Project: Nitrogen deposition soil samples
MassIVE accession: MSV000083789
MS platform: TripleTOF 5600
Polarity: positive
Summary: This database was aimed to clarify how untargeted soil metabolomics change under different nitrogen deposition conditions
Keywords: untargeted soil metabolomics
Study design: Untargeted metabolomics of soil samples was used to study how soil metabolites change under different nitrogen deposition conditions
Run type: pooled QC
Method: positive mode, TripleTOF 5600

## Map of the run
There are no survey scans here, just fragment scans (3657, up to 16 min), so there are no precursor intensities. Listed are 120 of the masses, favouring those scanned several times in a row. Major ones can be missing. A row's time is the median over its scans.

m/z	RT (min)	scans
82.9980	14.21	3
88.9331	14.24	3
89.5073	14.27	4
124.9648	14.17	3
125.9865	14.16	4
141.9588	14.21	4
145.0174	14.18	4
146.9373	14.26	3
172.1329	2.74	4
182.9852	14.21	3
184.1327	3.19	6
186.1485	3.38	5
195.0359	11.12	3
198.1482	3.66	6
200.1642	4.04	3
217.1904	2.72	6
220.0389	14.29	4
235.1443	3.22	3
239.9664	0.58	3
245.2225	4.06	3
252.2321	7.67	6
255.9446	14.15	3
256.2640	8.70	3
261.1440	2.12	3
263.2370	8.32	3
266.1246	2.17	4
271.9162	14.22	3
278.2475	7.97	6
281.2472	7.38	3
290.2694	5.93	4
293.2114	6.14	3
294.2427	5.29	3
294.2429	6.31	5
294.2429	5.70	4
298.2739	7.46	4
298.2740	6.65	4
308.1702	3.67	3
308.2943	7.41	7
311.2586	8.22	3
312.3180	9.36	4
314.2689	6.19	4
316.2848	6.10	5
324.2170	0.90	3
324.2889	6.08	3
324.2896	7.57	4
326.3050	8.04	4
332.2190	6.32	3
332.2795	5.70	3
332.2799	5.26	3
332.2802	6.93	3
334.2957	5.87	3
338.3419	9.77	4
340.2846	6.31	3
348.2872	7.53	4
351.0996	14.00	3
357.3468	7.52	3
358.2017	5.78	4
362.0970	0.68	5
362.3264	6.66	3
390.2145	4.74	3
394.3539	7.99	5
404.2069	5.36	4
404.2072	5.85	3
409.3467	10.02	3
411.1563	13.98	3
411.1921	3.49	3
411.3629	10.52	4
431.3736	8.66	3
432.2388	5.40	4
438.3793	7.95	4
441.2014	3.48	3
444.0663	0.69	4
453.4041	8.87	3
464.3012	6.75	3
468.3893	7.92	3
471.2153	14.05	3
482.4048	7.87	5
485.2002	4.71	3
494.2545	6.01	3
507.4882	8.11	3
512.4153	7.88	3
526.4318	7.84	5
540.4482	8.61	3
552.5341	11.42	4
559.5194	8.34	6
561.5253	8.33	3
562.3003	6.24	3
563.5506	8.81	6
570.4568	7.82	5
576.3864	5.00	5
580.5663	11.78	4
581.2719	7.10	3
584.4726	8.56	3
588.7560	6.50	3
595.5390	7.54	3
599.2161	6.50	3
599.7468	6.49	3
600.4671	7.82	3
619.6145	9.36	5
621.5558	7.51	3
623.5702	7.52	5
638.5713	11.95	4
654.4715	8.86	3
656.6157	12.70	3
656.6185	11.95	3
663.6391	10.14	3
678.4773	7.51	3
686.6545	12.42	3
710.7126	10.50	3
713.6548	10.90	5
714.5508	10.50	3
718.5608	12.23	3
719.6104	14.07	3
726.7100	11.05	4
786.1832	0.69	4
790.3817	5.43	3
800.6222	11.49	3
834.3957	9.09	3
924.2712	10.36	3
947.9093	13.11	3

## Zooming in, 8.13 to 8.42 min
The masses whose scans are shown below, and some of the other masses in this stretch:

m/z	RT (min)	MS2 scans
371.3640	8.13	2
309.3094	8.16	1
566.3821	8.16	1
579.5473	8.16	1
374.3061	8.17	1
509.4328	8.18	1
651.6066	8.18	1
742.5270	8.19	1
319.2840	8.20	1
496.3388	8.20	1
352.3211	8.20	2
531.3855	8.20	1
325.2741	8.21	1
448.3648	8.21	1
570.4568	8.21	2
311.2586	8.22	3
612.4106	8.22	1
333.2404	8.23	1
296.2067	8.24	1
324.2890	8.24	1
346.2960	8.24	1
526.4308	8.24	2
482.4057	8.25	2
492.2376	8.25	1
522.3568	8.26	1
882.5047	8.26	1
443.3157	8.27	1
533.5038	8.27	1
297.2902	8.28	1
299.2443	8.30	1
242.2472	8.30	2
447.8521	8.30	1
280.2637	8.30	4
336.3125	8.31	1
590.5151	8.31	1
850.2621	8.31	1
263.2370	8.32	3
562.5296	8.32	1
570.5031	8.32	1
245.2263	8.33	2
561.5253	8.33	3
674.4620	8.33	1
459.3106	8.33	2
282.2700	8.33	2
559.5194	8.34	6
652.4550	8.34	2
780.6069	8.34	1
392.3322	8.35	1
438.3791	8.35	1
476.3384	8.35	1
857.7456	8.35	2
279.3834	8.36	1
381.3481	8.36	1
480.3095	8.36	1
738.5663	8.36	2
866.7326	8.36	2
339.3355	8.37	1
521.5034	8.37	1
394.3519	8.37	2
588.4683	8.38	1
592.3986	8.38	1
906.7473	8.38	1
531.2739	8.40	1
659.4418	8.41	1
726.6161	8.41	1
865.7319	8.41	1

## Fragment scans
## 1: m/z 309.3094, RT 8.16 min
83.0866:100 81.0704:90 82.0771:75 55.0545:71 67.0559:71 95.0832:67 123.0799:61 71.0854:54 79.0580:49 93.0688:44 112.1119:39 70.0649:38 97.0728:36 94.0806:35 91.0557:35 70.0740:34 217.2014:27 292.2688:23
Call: By mass alone: 83.0866 C6H11+, 81.0704 C6H9+, 71.0854 C5H11+, 70.0649 C4H8N+, 55.0545 C4H7+. No confident formula. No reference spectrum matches.

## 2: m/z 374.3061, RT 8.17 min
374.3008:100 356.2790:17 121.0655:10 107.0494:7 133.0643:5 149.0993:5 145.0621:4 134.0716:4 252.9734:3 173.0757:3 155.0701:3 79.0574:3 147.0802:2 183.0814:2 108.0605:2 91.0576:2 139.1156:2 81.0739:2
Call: By mass alone: 121.0655 C8H9O+. No confident formula. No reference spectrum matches.

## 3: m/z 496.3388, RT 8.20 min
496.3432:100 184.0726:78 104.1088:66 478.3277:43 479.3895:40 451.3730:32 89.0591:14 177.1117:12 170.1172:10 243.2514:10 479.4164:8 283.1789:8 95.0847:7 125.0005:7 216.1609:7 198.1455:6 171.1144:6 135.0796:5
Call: Ion formula C24H51NO7P+; adduct and structure open. Likely class: Glycerophospholipids. Possibly formed in the source.
Peak formulas, by exact mass: 95.0847 C7H11+; 125.0005 C2H6O4P+; 135.0796 C9H11O+; 170.1172 C9H16NO2+; 184.0726 C5H15NO4P+; 216.1609 C11H22NO3+; 478.3277 C24H49NO6P+ (loss of H2O); 496.3432 precursor

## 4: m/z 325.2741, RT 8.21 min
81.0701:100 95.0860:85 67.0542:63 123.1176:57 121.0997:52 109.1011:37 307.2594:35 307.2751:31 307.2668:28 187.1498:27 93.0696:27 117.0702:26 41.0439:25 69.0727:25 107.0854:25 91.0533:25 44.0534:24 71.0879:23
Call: Ion formula C20H37O3+; adduct and structure open.
Peak formulas, by exact mass: 67.0542 C5H7+; 81.0701 C6H9+; 91.0533 C7H7+; 93.0696 C7H9+; 95.0860 C7H11+; 107.0854 C8H11+; 109.1011 C8H13+; 117.0702 C9H9+; 123.1176 C9H15+

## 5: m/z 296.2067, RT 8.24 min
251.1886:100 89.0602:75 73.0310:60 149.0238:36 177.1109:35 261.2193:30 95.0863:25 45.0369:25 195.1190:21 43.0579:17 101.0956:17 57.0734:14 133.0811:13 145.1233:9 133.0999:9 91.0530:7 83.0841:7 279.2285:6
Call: By mass alone: 145.1233 C8H17O2+, 95.0863 C7H11+, 89.0602 C4H9O2+. No confident formula. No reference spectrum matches.

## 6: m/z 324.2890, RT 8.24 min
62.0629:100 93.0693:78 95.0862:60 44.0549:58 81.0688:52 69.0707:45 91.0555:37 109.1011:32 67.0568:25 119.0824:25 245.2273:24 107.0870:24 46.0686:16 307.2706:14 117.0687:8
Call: Ion formula C20H38NO2+; adduct and structure open.

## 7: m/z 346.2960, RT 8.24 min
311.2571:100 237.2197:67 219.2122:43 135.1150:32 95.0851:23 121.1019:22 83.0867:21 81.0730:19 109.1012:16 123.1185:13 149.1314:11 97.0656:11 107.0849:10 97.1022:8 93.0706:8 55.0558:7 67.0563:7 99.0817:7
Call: Ion C19H40NO4+, likely [M+NH4]+ of C19H36O4; structure open.
Peak formulas, by exact mass: 83.0867 C6H11+; 93.0706 C7H9+; 95.0851 C7H11+; 97.0656 C6H9O+; 97.1022 C7H13+; 107.0849 C8H11+; 109.1012 C8H13+; 121.1019 C9H13+; 219.2122 C16H27+; 311.2571 C19H35O3+ (loss of H2O + NH3)

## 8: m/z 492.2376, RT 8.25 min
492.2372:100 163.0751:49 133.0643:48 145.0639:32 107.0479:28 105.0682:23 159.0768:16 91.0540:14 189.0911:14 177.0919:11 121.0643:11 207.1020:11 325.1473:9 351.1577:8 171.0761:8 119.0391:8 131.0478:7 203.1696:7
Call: Ion C29H34NO6+, likely [M+NH4]+ of C29H30O6; structure open.
Peak formulas, by exact mass: 91.0540 C7H7+; 121.0643 C8H9O+; 133.0643 C9H9O+; 145.0639 C10H9O+; 163.0751 C10H11O2+; 177.0919 C11H13O2+; 189.0911 C12H13O2+; 207.1020 C12H15O3+; 325.1473 C23H19NO+•; 351.1577 C22H23O4+; 492.2372 precursor
Candidates for C29H30O6 [M+NH4]+, with the chance of each: c1ccc(OCC2CO2)c(Cc2cccc(Cc3ccccc3OCC3CO3)c2OCC2CO2)c1: 9%; CC(c1ccc(OCC2CO2)cc1)(c1ccc(OCC2CO2)cc1)c1ccc(OCC2CO2)cc1: 6%; c1cc(OCC2CO2)ccc1Cc1ccc(Cc2ccc(OCC3CO3)cc2)c(OCC2CO2)c1: 4%; other: 81%

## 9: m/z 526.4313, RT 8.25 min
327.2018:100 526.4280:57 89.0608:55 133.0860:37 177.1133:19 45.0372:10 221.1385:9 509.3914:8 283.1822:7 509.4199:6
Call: Ion C27H60NO8+, likely [M+NH4]+ of C27H56O8; structure open.
Peak formulas, by exact mass: 327.2018 C14H31O8+; 526.4280 precursor

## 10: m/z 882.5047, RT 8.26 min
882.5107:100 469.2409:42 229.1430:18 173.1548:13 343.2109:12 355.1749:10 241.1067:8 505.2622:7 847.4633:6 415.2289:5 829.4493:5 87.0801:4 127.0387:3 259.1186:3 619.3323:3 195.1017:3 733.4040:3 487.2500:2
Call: Tentative composition C42H76NO18+.
Peak formulas, by exact mass: 87.0801 C5H11O+; 127.0387 C6H7O3+; 173.1548 C10H21O2+; 195.1017 C11H15O3+; 229.1430 C12H21O4+; 241.1067 C12H17O5+; 259.1186 C12H19O6+; 343.2109 C18H31O6+; 355.1749 C18H27O7+; 415.2289 C28H31O3+; 505.2622 C24H41O11+; 619.3323 C30H51O13+; 847.4633 C42H71O17+ (loss of H2O + NH3); 882.5107 precursor

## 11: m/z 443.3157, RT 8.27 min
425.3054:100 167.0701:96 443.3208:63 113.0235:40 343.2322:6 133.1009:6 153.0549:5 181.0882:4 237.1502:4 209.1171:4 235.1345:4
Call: Losses from the precursor: H2O to 425.3054. By mass alone: 133.1009 C10H13+, 113.0235 C5H5O3+. No confident formula. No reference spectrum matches.

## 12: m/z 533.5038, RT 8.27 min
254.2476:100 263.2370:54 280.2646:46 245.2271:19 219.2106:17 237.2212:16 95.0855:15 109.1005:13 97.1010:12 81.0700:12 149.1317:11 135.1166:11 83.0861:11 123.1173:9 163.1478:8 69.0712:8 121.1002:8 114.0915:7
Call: Tentative formulas, best first: C34H65N2O2+ 0.60. Under C34H65N2O2+: peaks explained: 280.2646 C18H34NO+, 263.2370 C18H31O+, 254.2476 C16H32NO+, 245.2271 C18H29+, 237.2212 C16H29O+, 219.2106 C16H27+, 163.1478 C12H19+, 149.1317 C11H17+, 135.1166 C10H15+, 123.1173 C9H15+, 121.1002 C9H13+, 114.0915 C6H12NO+, 109.1005 C8H13+, 97.1010 C7H13+, 95.0855 C7H11+, 83.0861 C6H11+, 81.0700 C6H9+. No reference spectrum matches.

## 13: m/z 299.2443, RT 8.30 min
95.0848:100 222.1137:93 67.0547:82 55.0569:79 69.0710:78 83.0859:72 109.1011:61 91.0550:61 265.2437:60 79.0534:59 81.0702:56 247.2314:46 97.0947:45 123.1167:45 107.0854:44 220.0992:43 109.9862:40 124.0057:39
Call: By mass alone: 123.1167 C9H15+, 109.1011 C8H13+, 107.0854 C8H11+, 91.0550 C7H7+, 83.0859 C6H11+, 81.0702 C6H9+, 69.0710 C5H9+, 67.0547 C5H7+. No confident formula. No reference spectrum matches.

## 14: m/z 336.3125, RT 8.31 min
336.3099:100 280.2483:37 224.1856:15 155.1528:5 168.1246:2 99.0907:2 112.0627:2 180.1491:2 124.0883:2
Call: Tentatively 2-N,2-N,4-N,4-N-tetrabutyl-1,3,5-triazine-2,4-diamine, CCCCN(CCCC)c1ncnc(N(CCCC)CCCC)n1 (C19H37N5, [M+H]+).
Peak formulas, by exact mass: 99.0907 C5H11N2+; 168.1246 C7H14N5+; 180.1491 C10H18N3+; 224.1856 C11H22N5+; 280.2483 C15H30N5+ (loss of C4H8); 336.3099 precursor
Candidates for C19H37N5 [M+H]+, with the chance of each: 2-N,2-N,4-N,4-N-tetrabutyl-1,3,5-triazine-2,4-diamine, CCCCN(CCCC)c1ncnc(N(CCCC)CCCC)n1: 59%; CC(C)CN(CC(C)C)c1ncnc(N(CC(C)C)CC(C)C)n1 (in silico): 3%; other: 38%

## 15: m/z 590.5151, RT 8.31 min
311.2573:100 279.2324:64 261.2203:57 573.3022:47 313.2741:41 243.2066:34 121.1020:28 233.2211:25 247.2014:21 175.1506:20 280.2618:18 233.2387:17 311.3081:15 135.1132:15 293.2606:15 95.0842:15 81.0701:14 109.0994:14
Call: Tentative composition C37H68NO4+.
Peak formulas, by exact mass: 81.0701 C6H9+; 121.1020 C9H13+; 261.2203 C18H29O+; 279.2324 C18H31O2+; 280.2618 C18H34NO+; 311.2573 C19H35O3+; 313.2741 C19H37O3+

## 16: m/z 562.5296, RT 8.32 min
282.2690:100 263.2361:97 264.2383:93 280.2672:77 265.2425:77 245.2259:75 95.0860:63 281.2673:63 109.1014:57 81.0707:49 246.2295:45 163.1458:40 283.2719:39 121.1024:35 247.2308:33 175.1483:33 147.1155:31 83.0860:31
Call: By mass alone: 121.1024 C9H13+, 109.1014 C8H13+, 95.0860 C7H11+, 83.0860 C6H11+, 81.0707 C6H9+. No confident formula. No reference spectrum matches.

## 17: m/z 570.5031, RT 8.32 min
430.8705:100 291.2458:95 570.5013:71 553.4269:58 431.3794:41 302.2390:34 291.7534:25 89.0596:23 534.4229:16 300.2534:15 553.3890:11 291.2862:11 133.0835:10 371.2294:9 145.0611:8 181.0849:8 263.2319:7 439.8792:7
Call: By mass alone: 89.0596 C4H9O2+. No confident formula. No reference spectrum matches.

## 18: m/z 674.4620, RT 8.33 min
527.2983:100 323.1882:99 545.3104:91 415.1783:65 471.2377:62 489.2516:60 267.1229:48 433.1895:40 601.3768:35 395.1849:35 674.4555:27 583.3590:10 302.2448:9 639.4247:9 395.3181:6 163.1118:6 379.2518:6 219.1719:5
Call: Ion formula C39H64NO8+; adduct and structure open. Likely class: Benzene and substituted derivatives.
Peak formulas, by exact mass: 163.1118 C11H15O+; 267.1229 C14H19O5+; 323.1882 C21H25NO2+•; 489.2516 C27H37O8+; 545.3104 C31H45O8+; 601.3768 C35H53O8+ (loss of C4H11N); 639.4247 C39H59O7+ (loss of H2O + NH3); 674.4555 precursor

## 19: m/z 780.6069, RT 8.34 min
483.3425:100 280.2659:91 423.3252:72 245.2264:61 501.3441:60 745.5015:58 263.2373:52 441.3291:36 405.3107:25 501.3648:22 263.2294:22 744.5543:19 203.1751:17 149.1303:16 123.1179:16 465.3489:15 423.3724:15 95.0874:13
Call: By mass alone: 123.1179 C9H15+. No confident formula. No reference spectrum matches.

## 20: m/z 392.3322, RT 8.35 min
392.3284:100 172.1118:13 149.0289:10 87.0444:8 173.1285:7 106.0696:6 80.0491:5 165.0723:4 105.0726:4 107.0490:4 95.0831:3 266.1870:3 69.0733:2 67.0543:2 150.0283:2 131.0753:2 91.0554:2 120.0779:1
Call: By mass alone: 172.1118 C12H14N+, 91.0554 C7H7+, 87.0444 C4H7O2+, 80.0491 C5H6N+, 67.0543 C5H7+. No confident formula. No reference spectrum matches.

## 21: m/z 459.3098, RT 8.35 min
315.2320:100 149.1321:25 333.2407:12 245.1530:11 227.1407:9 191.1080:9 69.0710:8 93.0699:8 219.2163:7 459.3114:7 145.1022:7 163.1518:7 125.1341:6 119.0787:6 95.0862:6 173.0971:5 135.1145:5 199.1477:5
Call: [M+H]+ of C28H42O5; a weak lead is Chaxine B, CC(C)C(C)C=CC(C)C1CCC2C(=CC(=O)OC3(C)CCC(O)CC3=O)C(=O)CCC21C or something close to it.
Peak formulas, by exact mass: 69.0710 C5H9+; 93.0699 C7H9+; 95.0862 C7H11+; 145.1022 C11H13+; 149.1321 C11H17+; 173.0971 C12H13O+; 191.1080 C12H15O2+; 199.1477 C15H19+; 245.1530 C16H21O2+; 315.2320 C21H31O2+; 333.2407 C21H33O3+; 459.3114 precursor
Candidates for C28H42O5 [M+H]+, with the chance of each: Chaxine B, CC(C)C(C)C=CC(C)C1CCC2C(=CC(=O)OC3(C)CCC(O)CC3=O)C(=O)CCC21C: 41%; CC(C)C(C)C=CC(C)C1CCC2C(=CC(=O)OC3CCC(C)(O)C(=O)C3)C(=O)CCC21C: 16%; other: 43%

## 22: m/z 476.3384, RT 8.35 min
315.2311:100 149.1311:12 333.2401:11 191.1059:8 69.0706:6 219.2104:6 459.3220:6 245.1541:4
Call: Elutes with scan 21, and the two masses fit one molecule, C28H42O5, as [M+H]+ there and [M+NH4]+ here. [M+NH4]+ of C28H42O5; a weak lead is Chaxine B, CC(C)C(C)C=CC(C)C1CCC2C(=CC(=O)OC3(C)CCC(O)CC3=O)C(=O)CCC21C or something close to it.
Peak formulas, by exact mass: 69.0706 C5H9+; 191.1059 C12H15O2+; 219.2104 C16H27+; 245.1541 C16H21O2+; 315.2311 C21H31O2+
Candidates for C28H42O5 [M+NH4]+, with the chance of each: Chaxine B, CC(C)C(C)C=CC(C)C1CCC2C(=CC(=O)OC3(C)CCC(O)CC3=O)C(=O)CCC21C: 41%; CC(C)C(C)C=CC(C)C1CCC2C(=CC(=O)OC3CCC(C)(O)C(=O)C3)C(=O)CCC21C: 6%; other: 53%

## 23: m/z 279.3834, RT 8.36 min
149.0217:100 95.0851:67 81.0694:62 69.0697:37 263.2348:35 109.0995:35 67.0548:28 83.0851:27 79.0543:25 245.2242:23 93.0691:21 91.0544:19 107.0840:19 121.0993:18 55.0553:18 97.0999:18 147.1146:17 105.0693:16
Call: By mass alone: 79.0543 C6H7+, 69.0697 C5H9+, 67.0548 C5H7+, 55.0553 C4H7+. No confident formula. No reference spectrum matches.

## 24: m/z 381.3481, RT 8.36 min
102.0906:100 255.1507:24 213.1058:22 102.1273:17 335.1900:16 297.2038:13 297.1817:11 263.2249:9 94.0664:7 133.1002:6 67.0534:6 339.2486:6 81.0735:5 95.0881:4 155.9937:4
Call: By mass alone: 102.1273 C6H16N+. Tentative formulas, best first: C23H45N2O2+ 0.26. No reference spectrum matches.

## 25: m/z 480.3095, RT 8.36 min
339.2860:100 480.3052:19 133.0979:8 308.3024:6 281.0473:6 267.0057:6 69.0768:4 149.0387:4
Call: Ion formula C23H47NO7P+; adduct and structure open. This scan alone may not settle the call.

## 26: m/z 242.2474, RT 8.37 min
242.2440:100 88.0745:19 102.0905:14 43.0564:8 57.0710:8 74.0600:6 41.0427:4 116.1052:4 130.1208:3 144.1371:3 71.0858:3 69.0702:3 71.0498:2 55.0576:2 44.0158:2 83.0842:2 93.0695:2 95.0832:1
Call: By mass alone: 74.0600 C3H8NO+, 71.0858 C5H11+, 71.0498 C4H7O+, 69.0702 C5H9+, 57.0710 C4H9+. No confident formula. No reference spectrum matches.

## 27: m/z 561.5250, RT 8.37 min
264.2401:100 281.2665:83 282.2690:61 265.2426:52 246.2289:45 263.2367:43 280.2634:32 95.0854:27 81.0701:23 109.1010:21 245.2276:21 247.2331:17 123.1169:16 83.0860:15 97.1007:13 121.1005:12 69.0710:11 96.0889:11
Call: Possibly a dimer of the ion at 281.2665. By mass alone: 123.1169 C9H15+, 109.1010 C8H13+, 97.1007 C7H13+, 95.0854 C7H11+, 83.0860 C6H11+, 81.0701 C6H9+, 69.0710 C5H9+. No confident formula. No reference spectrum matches.

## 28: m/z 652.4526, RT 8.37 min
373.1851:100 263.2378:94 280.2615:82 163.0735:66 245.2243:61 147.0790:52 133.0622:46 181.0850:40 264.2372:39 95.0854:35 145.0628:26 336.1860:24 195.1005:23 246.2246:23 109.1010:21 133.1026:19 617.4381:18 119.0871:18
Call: By mass alone: 109.1010 C8H13+, 95.0854 C7H11+. No confident formula. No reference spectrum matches.

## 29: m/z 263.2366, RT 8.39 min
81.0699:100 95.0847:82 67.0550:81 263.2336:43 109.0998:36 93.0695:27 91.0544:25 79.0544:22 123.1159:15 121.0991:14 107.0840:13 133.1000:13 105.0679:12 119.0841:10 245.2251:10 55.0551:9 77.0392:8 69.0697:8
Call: Ion formula C18H31O+; adduct and structure open.
Peak formulas, by exact mass: 55.0551 C4H7+; 67.0550 C5H7+; 69.0697 C5H9+; 77.0392 C6H5+; 79.0544 C6H7+; 81.0699 C6H9+; 91.0544 C7H7+; 93.0695 C7H9+; 95.0847 C7H11+; 123.1159 C9H15+; 245.2251 C18H29+ (loss of H2O)

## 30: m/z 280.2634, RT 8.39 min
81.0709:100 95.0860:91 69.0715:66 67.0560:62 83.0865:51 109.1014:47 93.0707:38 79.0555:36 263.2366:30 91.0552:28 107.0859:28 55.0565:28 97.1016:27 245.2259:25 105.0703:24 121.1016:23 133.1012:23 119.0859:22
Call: Ion formula C18H34NO+; adduct and structure open.
Peak formulas, by exact mass: 81.0709 C6H9+; 83.0865 C6H11+; 91.0552 C7H7+; 93.0707 C7H9+; 95.0860 C7H11+; 97.1016 C7H13+; 105.0703 C8H9+; 107.0859 C8H11+; 109.1014 C8H13+; 119.0859 C9H11+; 121.1016 C9H13+; 133.1012 C10H13+; 245.2259 C18H29+ (loss of H2O + NH3); 263.2366 C18H31O+ (loss of NH3)

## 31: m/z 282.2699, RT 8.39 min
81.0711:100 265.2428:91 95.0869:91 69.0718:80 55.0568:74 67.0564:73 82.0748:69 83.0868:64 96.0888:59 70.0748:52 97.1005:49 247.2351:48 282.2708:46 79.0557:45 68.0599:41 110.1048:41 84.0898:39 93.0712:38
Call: Tentative composition C18H34NO+. What was isolated is the M+2 isotope of that ion.

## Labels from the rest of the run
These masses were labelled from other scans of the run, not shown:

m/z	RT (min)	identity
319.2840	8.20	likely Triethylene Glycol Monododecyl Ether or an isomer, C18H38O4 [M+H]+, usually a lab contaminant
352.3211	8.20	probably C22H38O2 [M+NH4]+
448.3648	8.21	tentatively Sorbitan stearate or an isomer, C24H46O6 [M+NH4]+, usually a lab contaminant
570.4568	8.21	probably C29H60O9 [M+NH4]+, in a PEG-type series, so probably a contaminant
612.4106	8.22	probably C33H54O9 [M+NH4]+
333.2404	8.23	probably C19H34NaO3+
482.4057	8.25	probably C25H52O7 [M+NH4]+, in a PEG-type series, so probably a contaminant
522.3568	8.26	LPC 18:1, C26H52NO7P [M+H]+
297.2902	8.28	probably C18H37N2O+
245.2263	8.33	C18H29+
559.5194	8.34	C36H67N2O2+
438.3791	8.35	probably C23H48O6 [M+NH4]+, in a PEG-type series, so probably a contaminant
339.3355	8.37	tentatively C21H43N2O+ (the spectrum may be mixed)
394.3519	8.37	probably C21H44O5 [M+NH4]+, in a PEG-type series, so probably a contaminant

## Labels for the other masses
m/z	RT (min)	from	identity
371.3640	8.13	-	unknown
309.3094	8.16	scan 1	unknown
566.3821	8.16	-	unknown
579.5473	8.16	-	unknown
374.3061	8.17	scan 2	unknown
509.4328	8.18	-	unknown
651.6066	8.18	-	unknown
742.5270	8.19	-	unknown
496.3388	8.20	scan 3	C24H51NO7P+
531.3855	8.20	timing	probably [M+Na]+ of the molecule that gives 526.4308 (C27H56O8), in a PEG-type series, so probably a contaminant
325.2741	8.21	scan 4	C20H37O3+
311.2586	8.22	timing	probably [M+H-H2O]+ of the molecule that gives 346.2960 (C19H36O4)
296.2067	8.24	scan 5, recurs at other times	unknown (perhaps background, or a peak's tail)
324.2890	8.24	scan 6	probably C20H38NO2+
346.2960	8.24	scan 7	probably C19H36O4 [M+NH4]+
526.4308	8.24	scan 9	probably C27H56O8 [M+NH4]+, in a PEG-type series, so probably a contaminant
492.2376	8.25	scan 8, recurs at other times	probably C29H30O6 [M+NH4]+ (perhaps background, or a peak's tail)
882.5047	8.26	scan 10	tentatively C42H76NO18+
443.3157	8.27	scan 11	unknown
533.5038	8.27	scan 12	unknown
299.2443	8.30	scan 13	unknown
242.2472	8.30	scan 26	unknown
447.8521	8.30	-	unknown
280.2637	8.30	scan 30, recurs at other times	C18H34NO+ (perhaps background, or a peak's tail)
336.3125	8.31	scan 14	tentatively 2-N,2-N,4-N,4-N-tetrabutyl-1,3,5-triazine-2,4-diamine, C19H37N5 [M+H]+, usually a lab contaminant
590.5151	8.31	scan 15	tentatively C37H68NO4+
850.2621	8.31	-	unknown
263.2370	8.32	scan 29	C18H31O+
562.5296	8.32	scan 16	unknown
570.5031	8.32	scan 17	unknown
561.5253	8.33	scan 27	unknown
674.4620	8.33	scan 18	C39H64NO8+
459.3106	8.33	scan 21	tentatively Chaxine B or an isomer, C28H42O5 [M+H]+
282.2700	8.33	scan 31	perhaps an isotope peak of C18H34NO+
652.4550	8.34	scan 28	unknown
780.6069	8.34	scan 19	unknown
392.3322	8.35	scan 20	unknown
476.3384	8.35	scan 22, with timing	probably [M+NH4]+ of the molecule that gives 459.3106 (tentatively Chaxine B or an isomer)
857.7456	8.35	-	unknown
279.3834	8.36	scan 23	unknown
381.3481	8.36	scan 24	unknown
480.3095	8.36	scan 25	probably C23H47NO7P+
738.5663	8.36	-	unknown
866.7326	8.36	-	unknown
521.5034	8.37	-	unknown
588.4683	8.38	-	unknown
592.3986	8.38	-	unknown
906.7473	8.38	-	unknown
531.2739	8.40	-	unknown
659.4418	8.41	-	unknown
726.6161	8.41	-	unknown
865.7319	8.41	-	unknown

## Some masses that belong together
- At 8.24 min, 2 masses probably come from one molecule, C19H36O4: 346.2960 [M+NH4]+ and 311.2586 [M+H-H2O]+.
- At 8.24 min, 2 masses probably come from one molecule, C27H56O8, in a PEG-type series, so probably a contaminant: 526.4308 [M+NH4]+ and 531.3855 [M+Na]+.
- At 8.33 min, 2 masses probably come from one molecule, tentatively Chaxine B or an isomer (C28H42O5): 459.3106 [M+H]+ and 476.3384 [M+NH4]+.